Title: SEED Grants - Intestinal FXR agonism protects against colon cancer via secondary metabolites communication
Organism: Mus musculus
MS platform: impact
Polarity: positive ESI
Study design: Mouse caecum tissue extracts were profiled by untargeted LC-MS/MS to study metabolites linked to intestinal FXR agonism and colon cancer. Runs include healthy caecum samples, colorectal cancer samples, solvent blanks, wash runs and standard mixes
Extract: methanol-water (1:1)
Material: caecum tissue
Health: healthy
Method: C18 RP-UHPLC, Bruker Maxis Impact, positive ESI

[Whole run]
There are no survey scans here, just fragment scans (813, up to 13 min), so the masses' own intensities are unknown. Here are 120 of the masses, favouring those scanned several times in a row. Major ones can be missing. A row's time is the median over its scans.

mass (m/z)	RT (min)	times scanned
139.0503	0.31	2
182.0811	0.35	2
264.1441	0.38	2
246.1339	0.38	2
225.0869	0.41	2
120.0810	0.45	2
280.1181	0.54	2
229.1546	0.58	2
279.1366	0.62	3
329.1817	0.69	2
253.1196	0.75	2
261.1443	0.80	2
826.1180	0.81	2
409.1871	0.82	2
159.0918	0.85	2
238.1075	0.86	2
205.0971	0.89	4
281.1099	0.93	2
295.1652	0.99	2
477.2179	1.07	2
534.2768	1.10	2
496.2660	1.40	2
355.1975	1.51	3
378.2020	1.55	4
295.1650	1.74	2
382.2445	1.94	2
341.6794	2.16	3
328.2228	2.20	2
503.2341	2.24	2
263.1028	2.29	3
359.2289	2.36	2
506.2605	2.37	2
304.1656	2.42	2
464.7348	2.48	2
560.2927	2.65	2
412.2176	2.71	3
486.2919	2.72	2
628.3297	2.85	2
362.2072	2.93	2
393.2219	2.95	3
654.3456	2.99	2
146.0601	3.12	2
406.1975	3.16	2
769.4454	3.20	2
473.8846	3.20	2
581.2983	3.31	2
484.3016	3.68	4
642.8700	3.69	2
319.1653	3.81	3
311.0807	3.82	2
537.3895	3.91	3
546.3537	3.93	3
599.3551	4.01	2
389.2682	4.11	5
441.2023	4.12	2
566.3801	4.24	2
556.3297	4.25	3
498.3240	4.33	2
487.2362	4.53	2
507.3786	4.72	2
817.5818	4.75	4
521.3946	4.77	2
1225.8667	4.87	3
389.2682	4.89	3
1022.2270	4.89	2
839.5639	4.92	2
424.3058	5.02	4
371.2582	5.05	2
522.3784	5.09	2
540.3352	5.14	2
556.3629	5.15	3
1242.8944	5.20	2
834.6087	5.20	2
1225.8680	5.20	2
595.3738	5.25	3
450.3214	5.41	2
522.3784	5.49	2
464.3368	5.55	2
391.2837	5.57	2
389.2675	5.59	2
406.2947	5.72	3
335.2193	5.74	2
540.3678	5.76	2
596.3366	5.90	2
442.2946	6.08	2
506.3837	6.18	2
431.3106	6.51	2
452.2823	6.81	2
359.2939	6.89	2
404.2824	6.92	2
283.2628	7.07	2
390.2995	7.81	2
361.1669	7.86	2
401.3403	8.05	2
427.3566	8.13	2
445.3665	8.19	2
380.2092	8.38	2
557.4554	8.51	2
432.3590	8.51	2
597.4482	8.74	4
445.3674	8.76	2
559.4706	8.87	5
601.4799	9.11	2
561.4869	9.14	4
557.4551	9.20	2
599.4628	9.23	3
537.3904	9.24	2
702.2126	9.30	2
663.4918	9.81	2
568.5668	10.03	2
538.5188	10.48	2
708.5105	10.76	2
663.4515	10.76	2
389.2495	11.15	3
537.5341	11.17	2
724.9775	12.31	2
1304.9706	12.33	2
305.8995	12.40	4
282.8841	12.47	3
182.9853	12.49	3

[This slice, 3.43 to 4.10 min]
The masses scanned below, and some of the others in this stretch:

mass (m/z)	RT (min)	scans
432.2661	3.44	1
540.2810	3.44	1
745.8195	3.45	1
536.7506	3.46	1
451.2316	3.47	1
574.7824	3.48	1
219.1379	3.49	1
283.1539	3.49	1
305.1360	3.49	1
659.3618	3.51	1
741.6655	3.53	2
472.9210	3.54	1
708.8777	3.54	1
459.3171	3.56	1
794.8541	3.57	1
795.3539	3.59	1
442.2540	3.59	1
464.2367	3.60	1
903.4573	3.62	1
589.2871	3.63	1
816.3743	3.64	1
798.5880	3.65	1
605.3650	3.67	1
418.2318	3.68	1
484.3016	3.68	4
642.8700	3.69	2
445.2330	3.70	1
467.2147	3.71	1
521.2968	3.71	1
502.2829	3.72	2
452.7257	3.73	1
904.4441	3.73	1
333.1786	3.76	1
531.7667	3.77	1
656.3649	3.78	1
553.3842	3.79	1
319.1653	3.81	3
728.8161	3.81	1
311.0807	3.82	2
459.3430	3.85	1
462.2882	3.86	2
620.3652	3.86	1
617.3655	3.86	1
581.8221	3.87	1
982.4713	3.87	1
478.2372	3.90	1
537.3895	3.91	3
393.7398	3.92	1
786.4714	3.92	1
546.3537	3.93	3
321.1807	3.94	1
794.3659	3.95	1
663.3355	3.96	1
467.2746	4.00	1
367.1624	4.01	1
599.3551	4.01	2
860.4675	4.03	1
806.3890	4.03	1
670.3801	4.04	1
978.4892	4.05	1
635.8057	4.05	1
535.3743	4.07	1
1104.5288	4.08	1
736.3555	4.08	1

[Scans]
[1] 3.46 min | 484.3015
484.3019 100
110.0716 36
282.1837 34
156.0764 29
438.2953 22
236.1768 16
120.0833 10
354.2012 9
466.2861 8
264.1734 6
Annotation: Mass differences fit CH2O2 to 438.2953. Small ions: 156.0764 C6H10N3O2+, 110.0716 C5H8N3+. Often a marker: 110.0716 (histidine immonium); isomers are possible. No formula scored well. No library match.

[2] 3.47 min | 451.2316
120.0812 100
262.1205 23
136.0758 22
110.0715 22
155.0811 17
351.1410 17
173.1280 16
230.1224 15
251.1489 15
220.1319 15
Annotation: Small ions: 173.1280 C8H17N2O2+, 155.0811 C7H11N2O2+, 136.0758 C8H10NO+, 120.0812 C8H10N+, 110.0715 C5H8N3+. Often a marker: 136.0758 (tyrosine immonium), 120.0812 (phenylalanine immonium), 110.0715 (histidine immonium); isomers are possible. No formula scored well. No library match.

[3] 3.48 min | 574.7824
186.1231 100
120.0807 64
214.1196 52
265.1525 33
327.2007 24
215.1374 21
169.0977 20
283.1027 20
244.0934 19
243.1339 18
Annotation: Small ions: 120.0807 C8H10N+. Often a marker: 120.0807 (phenylalanine immonium); isomers are possible. No formula scored well. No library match.

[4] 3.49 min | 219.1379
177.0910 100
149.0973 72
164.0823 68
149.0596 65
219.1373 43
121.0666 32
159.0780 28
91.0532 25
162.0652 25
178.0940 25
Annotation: The ion is C14H19O2+.

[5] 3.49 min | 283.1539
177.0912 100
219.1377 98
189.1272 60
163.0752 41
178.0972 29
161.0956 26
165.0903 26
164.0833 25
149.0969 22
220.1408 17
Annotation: C15H23O5+; most likely C15H22O5 as [M+H]+. No structure assigned. (p = 0.92).
Annotated peaks:
  149.0969: C10H13O+ (loss of C5H10O4)
  161.0956: C11H13O+ (loss of C4H10O4)
  163.0752: C10H11O2+ (loss of C5H12O3)
  164.0833: C10H12O2+•
  165.0903: C10H13O2+ (loss of C5H10O3)
  177.0912: C11H13O2+ (loss of C4H10O3)
  189.1272: C13H17O+ (loss of C2H6O4)
  219.1377: C14H19O2+ (loss of CH2O2 + H2O)

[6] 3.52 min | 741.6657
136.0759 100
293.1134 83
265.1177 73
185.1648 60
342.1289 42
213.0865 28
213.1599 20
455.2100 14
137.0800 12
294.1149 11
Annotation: Small ions: 136.0759 C8H10NO+. Often a marker: 136.0759 (tyrosine immonium); isomers are possible. No formula scored well. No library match.

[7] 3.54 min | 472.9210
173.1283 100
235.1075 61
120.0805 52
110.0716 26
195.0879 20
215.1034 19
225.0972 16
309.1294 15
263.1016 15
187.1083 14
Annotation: Small ions: 173.1283 C8H17N2O2+, 120.0805 C8H10N+, 110.0716 C5H8N3+. Often a marker: 120.0805 (phenylalanine immonium), 110.0716 (histidine immonium); isomers are possible. No formula scored well. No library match.

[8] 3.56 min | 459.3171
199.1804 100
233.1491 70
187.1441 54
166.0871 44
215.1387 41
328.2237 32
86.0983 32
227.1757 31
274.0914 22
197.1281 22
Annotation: C22H43N4O6+; most likely C22H42N4O6 as [M+H]+. No structure assigned. (p = 0.92). Class: Polypeptides.
Annotated peaks:
  166.0871: C9H12NO2+
  187.1441: C9H19N2O2+
  197.1281: C10H17N2O2+
  199.1804: C11H23N2O+
  215.1387: C10H19N2O3+
  227.1757: C12H23N2O2+
  233.1491: C10H21N2O4+
  328.2237: C16H30N3O4+ (loss of C6H13NO2)

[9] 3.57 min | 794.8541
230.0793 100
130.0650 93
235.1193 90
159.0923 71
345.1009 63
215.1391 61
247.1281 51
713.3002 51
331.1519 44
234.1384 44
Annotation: Small ions: 130.0650 C9H8N+. Often a marker: 130.0650 (indole methylene); isomers are possible. No formula scored well. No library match.

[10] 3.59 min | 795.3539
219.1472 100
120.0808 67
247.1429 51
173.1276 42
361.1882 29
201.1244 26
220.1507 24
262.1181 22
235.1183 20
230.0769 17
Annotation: Small ions: 120.0808 C8H10N+. Often a marker: 120.0808 (phenylalanine immonium); isomers are possible. No formula scored well. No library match.

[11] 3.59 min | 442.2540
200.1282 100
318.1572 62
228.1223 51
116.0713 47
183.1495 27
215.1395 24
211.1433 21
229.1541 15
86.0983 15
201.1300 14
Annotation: Tentative composition C21H36N3O7+. A better scan would help confirm this. (p = 0.70).
Annotated peaks:
  116.0713: C5H10NO2+
  183.1495: C10H19N2O+
  200.1282: C10H18NO3+
  211.1433: C11H19N2O2+
  215.1395: C10H19N2O3+
  228.1223: C11H18NO4+
  229.1541: C11H21N2O3+
Candidates for C21H35N3O7 [M+H]+, with the chance of each:
  COC(=O)CCC(=O)NC(CC(C)C)C(=O)NC(C(=O)N1CCCC1C(=O)O)C(C)C 0.13
  not listed 0.87

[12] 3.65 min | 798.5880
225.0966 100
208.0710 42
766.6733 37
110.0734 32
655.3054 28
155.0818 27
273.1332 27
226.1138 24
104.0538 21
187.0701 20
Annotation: Small ions: 155.0818 C7H11N2O2+. No formula scored well. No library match.

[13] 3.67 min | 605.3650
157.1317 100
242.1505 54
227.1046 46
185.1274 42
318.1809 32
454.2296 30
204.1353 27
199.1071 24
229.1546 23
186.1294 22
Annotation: No formula scored well. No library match.

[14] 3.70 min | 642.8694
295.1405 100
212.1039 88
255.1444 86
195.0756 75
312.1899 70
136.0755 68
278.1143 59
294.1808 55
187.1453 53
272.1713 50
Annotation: Small ions: 136.0755 C8H10NO+. Often a marker: 136.0755 (tyrosine immonium); isomers are possible. No formula scored well. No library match.

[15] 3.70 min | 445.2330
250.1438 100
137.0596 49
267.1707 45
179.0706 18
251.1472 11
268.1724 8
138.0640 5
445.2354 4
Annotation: Tentatively JBIR-94, COc1cc(CCC(=O)NCCCCNC(=O)CCc2ccc(O)c(OC)c2)ccc1O (C24H32N2O6, [M+H]+). (p = 0.67). Class: Phenols.
Annotated peaks:
  137.0596: C8H9O2+
  179.0706: C10H11O3+
  250.1438: C14H20NO3+ (loss of C10H13NO3)
  267.1707: C14H23N2O3+ (loss of C10H10O3)
  445.2354: C24H33N2O6+ (precursor)
Candidates for C24H32N2O6 [M+H]+, with the chance of each:
  JBIR-94, COc1cc(CCC(=O)NCCCCNC(=O)CCc2ccc(O)c(OC)c2)ccc1O 0.67
  not listed 0.33

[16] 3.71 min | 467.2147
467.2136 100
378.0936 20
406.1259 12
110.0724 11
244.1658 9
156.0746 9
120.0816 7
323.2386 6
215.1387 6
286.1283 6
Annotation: Elutes with scan 15, and the two masses fit one molecule, C24H32N2O6, as [M+H]+ there and [M+Na]+ here. So this ion is probably C24H32N2NaO6+.

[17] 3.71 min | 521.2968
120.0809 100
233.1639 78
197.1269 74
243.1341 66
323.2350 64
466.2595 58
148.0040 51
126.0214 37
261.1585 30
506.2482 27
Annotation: Tentative composition C26H41N4O7+. (p = 0.54).
Annotated peaks:
  120.0809: C8H10N+
  233.1639: C14H21N2O+
  243.1341: C11H19N2O4+
  323.2350: C21H29N3+•

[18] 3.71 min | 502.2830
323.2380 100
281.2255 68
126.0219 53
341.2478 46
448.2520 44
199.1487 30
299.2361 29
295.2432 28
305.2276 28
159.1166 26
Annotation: C25H44NO7S+; most likely C25H43NO7S as [M+H]+. No structure assigned.

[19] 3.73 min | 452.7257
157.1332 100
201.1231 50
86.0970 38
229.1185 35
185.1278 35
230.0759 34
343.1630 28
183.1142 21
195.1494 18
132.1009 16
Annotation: Small ions: 157.1332 C8H17N2O+. No formula scored well. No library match.

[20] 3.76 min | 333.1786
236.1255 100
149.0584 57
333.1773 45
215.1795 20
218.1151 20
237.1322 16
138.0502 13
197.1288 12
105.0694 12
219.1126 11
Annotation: Small ions: 105.0694 C8H9+. No formula scored well. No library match.

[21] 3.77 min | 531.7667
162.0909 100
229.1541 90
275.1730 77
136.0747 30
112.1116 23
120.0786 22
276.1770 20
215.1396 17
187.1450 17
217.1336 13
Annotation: Small ions: 112.1116 C7H14N+. No formula scored well. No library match.

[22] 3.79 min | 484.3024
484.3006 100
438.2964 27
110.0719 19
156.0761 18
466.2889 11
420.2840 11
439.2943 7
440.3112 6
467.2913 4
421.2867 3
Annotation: Mass differences fit CH2O2 to 438.2964. Small ions: 156.0761 C6H10N3O2+. No formula scored well. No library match.

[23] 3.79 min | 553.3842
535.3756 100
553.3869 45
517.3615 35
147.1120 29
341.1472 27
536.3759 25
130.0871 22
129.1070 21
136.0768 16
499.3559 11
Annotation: The ion is C30H53N2O7+. (p = 0.91).
Annotated peaks:
  130.0871: C6H12NO2+
  147.1120: C6H15N2O2+
  341.1472: C16H23NO7+•
  535.3756: C30H51N2O6+ (loss of H2O)
  553.3869: C30H53N2O7+ (precursor)

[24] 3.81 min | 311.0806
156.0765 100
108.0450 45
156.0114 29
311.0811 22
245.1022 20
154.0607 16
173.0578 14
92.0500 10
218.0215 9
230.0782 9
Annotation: Likely Sulfadimethoxine, COc1cc(NS(=O)(=O)c2ccc(N)cc2)nc(OC)n1 (C12H14N4O4S, [M+H]+). (p = 0.78). Class: Benzene and substituted derivatives.
Annotated peaks:
  92.0500: C6H6N+ (piece *c1ccc(N)cc1)
  108.0450: C6H6NO+
  154.0607: C6H8N3O2+ (piece *Nc1cc(OC)nc(OC)n1)
  156.0114: C6H6NO2S+ (piece *S(=O)(=O)c1ccc(N)cc1)
  156.0765: C6H10N3O2+ (piece *Nc1cc(OC)nc(OC)n1)
  173.0578: C9H7N3O+•
  245.1022: C12H13N4O2+ (loss of H2O2S)
  311.0811: C12H15N4O4S+ (precursor)
Candidates for C12H14N4O4S [M+H]+, with the chance of each:
  Sulfadimethoxine, COc1cc(NS(=O)(=O)c2ccc(N)cc2)nc(OC)n1 0.78
  sulphamoprine, COc1cc(OC)nc(NS(=O)(=O)c2ccc(N)cc2)n1 0.09
  Sulfadoxine, COc1ncnc(NS(=O)(=O)c2ccc(N)cc2)c1OC 0.05
  not listed 0.08

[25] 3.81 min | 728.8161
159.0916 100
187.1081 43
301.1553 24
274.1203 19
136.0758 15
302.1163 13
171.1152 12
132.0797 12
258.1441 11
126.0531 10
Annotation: Small ions: 159.0916 C10H11N2+, 136.0758 C8H10NO+. Often a marker: 159.0916 (tryptophan immonium), 136.0758 (tyrosine immonium); isomers are possible. No formula scored well. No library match.

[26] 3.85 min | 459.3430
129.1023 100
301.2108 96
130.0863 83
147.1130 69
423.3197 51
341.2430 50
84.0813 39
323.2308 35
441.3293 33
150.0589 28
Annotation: C24H47N2O6+; most likely C24H46N2O6 as [M+H]+. No structure assigned. (p = 0.86).
Annotated peaks:
  84.0813: C5H10N+
  129.1023: C6H13N2O+
  130.0863: C6H12NO2+
  147.1130: C6H15N2O2+
  341.2430: C18H33N2O4+ (loss of C6H14O2)

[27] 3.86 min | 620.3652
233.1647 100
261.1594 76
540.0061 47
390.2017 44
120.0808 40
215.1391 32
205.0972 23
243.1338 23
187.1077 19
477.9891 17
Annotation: C31H50N5O8+; most likely C31H49N5O8 as [M+H]+. No structure assigned. (p = 0.99).
Annotated peaks:
  120.0808: C8H10N+
  187.1077: C8H15N2O3+
  205.0972: C11H13N2O2+
  215.1391: C10H19N2O3+
  233.1647: C14H21N2O+
  243.1338: C11H19N2O4+
  261.1594: C15H21N2O2+
  390.2017: C20H28N3O5+
Candidates for C31H49N5O8 [M+H]+, with the chance of each:
  CC(C)CC(NC(=O)C(N)Cc1ccccc1)C(=O)NC(CCC(=O)O)C(=O)NC(CC(C)C)C(=O)NC(C(=O)O)C(C)C (in silico) 0.07
  CCC(C)C(NC(=O)C(CCC(=O)O)NC(=O)C(CC(C)C)NC(=O)C(N)Cc1ccccc1)C(=O)NC(C(=O)O)C(C)C (in silico) 0.04
  not listed 0.89

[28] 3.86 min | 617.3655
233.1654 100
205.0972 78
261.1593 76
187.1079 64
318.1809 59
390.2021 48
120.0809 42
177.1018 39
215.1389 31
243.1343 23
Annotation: Tentative composition C31H49N6O7+. Another ion of the same compound would help confirm this. (p = 0.62).
Annotated peaks:
  120.0809: C8H10N+
  177.1018: C10H13N2O+
  187.1079: C8H15N2O3+
  205.0972: C11H13N2O2+
  215.1389: C10H19N2O3+
  233.1654: C14H21N2O+
  261.1593: C15H21N2O2+
  318.1809: C17H24N3O3+
  390.2021: C20H28N3O5+

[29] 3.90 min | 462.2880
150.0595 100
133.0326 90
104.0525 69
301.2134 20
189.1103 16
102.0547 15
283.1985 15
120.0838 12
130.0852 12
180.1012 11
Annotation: Tentative composition C23H44NO6S+. (p = 0.52).
Annotated peaks:
  102.0547: C4H8NO2+
  104.0525: C4H10NS+
  120.0838: C5H14NS+
  130.0852: C6H12NO2+
  133.0326: C5H9O2S+
  180.1012: C10H14NO2+

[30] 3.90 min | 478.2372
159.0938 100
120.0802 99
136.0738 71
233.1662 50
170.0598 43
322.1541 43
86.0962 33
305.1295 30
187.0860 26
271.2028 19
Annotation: Small ions: 120.0802 C8H10N+, 86.0962 C5H12N+. Often a marker: 120.0802 (phenylalanine immonium); isomers are possible. No formula scored well. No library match.

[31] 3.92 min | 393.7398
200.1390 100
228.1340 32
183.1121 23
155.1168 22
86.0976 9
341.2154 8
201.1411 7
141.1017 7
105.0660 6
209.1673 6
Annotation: Small ions: 141.1017 C7H13N2O+, 105.0660 C3H9N2O2+. No formula scored well. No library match.

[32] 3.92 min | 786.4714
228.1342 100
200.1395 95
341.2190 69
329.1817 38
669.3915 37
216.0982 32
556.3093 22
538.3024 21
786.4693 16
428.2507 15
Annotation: C35H64N9O11+; most likely C35H63N9O11 as [M+H]+. No structure assigned. (p = 0.76).
Annotated peaks:
  200.1395: C9H18N3O2+
  228.1342: C10H18N3O3+
  329.1817: C14H25N4O5+
  538.3024: C28H44NO9+
  556.3093: C24H42N7O8+
  669.3915: C30H53N8O9+ (loss of C5H11NO2)
  786.4693: C35H64N9O11+ (precursor)

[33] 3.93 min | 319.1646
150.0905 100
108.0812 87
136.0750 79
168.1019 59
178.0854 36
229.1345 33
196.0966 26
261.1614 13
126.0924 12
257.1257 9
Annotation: Tentative composition C17H23N2O4+. (p = 0.72).
Annotated peaks:
  108.0812: C7H10N+
  136.0750: C8H10NO+ (loss of C9H13NO3)
  150.0905: C9H12NO+ (loss of C8H11NO3)
  168.1019: C9H14NO2+ (loss of C8H9NO2)
  178.0854: C10H12NO2+ (loss of C7H11NO2)
  196.0966: C10H14NO3+ (loss of C7H9NO)

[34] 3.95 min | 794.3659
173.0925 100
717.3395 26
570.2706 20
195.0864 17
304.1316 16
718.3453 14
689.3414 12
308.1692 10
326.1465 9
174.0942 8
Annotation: Small ions: 173.0925 C7H13N2O3+. No formula scored well. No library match.

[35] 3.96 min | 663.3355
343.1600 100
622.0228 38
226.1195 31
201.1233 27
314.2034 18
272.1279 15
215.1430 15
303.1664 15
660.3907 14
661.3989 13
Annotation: C34H48N4NaO8+; most likely C17H24N2O4 as [2M+Na]+. No structure assigned. Another ion of the same compound would help confirm this. (p = 0.85).
Annotated peaks:
  201.1233: C9H17N2O3+
  215.1430: C15H19O+
  226.1195: C13H17NNaO+
  272.1279: C16H18NO3+
  303.1664: C12H23N4O5+
  314.2034: C24H26+•

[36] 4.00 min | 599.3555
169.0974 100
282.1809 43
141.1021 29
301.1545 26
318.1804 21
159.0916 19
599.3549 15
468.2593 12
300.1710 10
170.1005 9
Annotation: C31H47N6O6+; most likely C31H46N6O6 as [M+H]+. No structure assigned. (p = 0.99). Class: Polypeptides.
Annotated peaks:
  141.1021: C7H13N2O+
  159.0916: C10H11N2+
  169.0974: C8H13N2O2+
  282.1809: C14H24N3O3+
  300.1710: C17H22N3O2+
  301.1545: C17H21N2O3+
  318.1804: C17H24N3O3+
  468.2593: C25H34N5O4+ (loss of C6H13NO2)
  599.3549: C31H47N6O6+ (precursor)

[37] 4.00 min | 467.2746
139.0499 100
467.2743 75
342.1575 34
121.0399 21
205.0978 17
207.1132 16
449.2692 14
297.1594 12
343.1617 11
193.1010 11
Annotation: Tentative composition C24H39N2O7+. (p = 0.52).
Annotated peaks:
  121.0399: C6H5N2O+
  139.0499: C6H7N2O2+
  193.1010: C15H13+
  205.0978: C11H13N2O2+
  207.1132: C11H15N2O2+
  467.2743: C24H39N2O7+ (precursor)

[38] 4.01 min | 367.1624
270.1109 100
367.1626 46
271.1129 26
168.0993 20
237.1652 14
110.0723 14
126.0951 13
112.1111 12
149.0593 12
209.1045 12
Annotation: Tentative composition C19H24N2NaO4+.

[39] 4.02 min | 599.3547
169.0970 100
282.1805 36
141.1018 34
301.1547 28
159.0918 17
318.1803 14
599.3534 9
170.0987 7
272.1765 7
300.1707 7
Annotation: C31H47N6O6+; most likely C31H46N6O6 as [M+H]+. No structure assigned. (p = 0.99). Class: Polypeptides.
Annotated peaks:
  141.1018: C7H13N2O+
  159.0918: C10H11N2+
  169.0970: C8H13N2O2+
  282.1805: C14H24N3O3+
  300.1707: C17H22N3O2+
  301.1547: C17H21N2O3+
  318.1803: C17H24N3O3+

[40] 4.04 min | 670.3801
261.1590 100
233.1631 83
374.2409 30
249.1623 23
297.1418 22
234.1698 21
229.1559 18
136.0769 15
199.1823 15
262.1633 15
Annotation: No formula scored well. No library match.

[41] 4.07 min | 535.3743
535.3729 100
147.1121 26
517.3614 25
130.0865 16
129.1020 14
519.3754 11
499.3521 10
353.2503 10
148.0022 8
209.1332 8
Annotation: The ion is C30H51N2O6+.

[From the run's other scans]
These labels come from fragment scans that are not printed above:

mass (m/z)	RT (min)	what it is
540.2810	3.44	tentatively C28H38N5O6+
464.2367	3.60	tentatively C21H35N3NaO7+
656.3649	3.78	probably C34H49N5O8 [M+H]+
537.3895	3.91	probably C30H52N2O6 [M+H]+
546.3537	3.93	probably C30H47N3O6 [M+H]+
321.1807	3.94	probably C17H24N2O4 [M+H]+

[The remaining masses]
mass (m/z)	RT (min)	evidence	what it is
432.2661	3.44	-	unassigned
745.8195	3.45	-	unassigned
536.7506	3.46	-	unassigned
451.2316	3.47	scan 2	unassigned
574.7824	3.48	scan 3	unassigned
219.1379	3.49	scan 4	probably C14H19O2+
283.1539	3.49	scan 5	probably C15H22O5 [M+H]+
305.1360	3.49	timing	probably [M+Na]+ of the molecule that gives 283.1539 (C15H22O5)
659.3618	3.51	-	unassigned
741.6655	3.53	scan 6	unassigned
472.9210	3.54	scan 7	unassigned
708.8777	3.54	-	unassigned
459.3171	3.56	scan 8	probably C22H42N4O6 [M+H]+
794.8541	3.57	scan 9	unassigned
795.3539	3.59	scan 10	unassigned
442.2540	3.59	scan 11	tentatively C21H36N3O7+
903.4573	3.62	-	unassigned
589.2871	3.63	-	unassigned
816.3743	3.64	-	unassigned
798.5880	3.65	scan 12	unassigned
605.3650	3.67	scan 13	unassigned
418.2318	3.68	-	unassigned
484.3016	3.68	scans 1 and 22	unassigned
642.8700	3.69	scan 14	unassigned
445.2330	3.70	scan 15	tentatively JBIR-94, C24H32N2O6 [M+H]+
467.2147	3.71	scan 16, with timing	probably [M+Na]+ of the molecule that gives 445.2330 (tentatively JBIR-94)
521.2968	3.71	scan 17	tentatively C26H41N4O7+
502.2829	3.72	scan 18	probably C25H43NO7S [M+H]+
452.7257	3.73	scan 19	unassigned
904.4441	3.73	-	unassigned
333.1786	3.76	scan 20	unassigned
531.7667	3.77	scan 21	unassigned
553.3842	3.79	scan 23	C30H53N2O7+
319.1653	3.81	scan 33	tentatively C17H23N2O4+
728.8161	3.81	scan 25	unassigned
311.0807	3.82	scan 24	likely Sulfadimethoxine, C12H14N4O4S [M+H]+, often an added standard
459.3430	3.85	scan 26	probably C24H46N2O6 [M+H]+
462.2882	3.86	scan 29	tentatively C23H44NO6S+
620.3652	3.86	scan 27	probably C31H49N5O8 [M+H]+
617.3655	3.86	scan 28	tentatively C31H49N6O7+
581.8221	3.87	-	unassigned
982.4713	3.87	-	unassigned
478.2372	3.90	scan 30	unassigned
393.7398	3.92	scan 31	unassigned
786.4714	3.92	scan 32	probably C35H63N9O11 [M+H]+
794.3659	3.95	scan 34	unassigned
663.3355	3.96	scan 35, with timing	probably [2M+Na]+ of the molecule that gives 321.1807 (C17H24N2O4)
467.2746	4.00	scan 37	tentatively C24H39N2O7+
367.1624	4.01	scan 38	tentatively C19H24N2NaO4+
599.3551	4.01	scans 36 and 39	probably C31H46N6O6 [M+H]+
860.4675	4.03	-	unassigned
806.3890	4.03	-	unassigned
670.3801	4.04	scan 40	unassigned
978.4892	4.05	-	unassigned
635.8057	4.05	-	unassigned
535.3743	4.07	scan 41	probably C30H51N2O6+
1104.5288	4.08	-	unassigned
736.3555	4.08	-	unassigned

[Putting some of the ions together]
- At 3.49 min, 2 masses probably come from one molecule, C15H22O5: 283.1539 [M+H]+ and 305.1360 [M+Na]+.
- At 3.70 min, 2 masses probably come from one molecule, tentatively JBIR-94 (C24H32N2O6): 445.2330 [M+H]+ and 467.2147 [M+Na]+.
- At 3.94 min, 2 masses probably come from one molecule, C17H24N2O4: 321.1807 [M+H]+ and 663.3355 [2M+Na]+.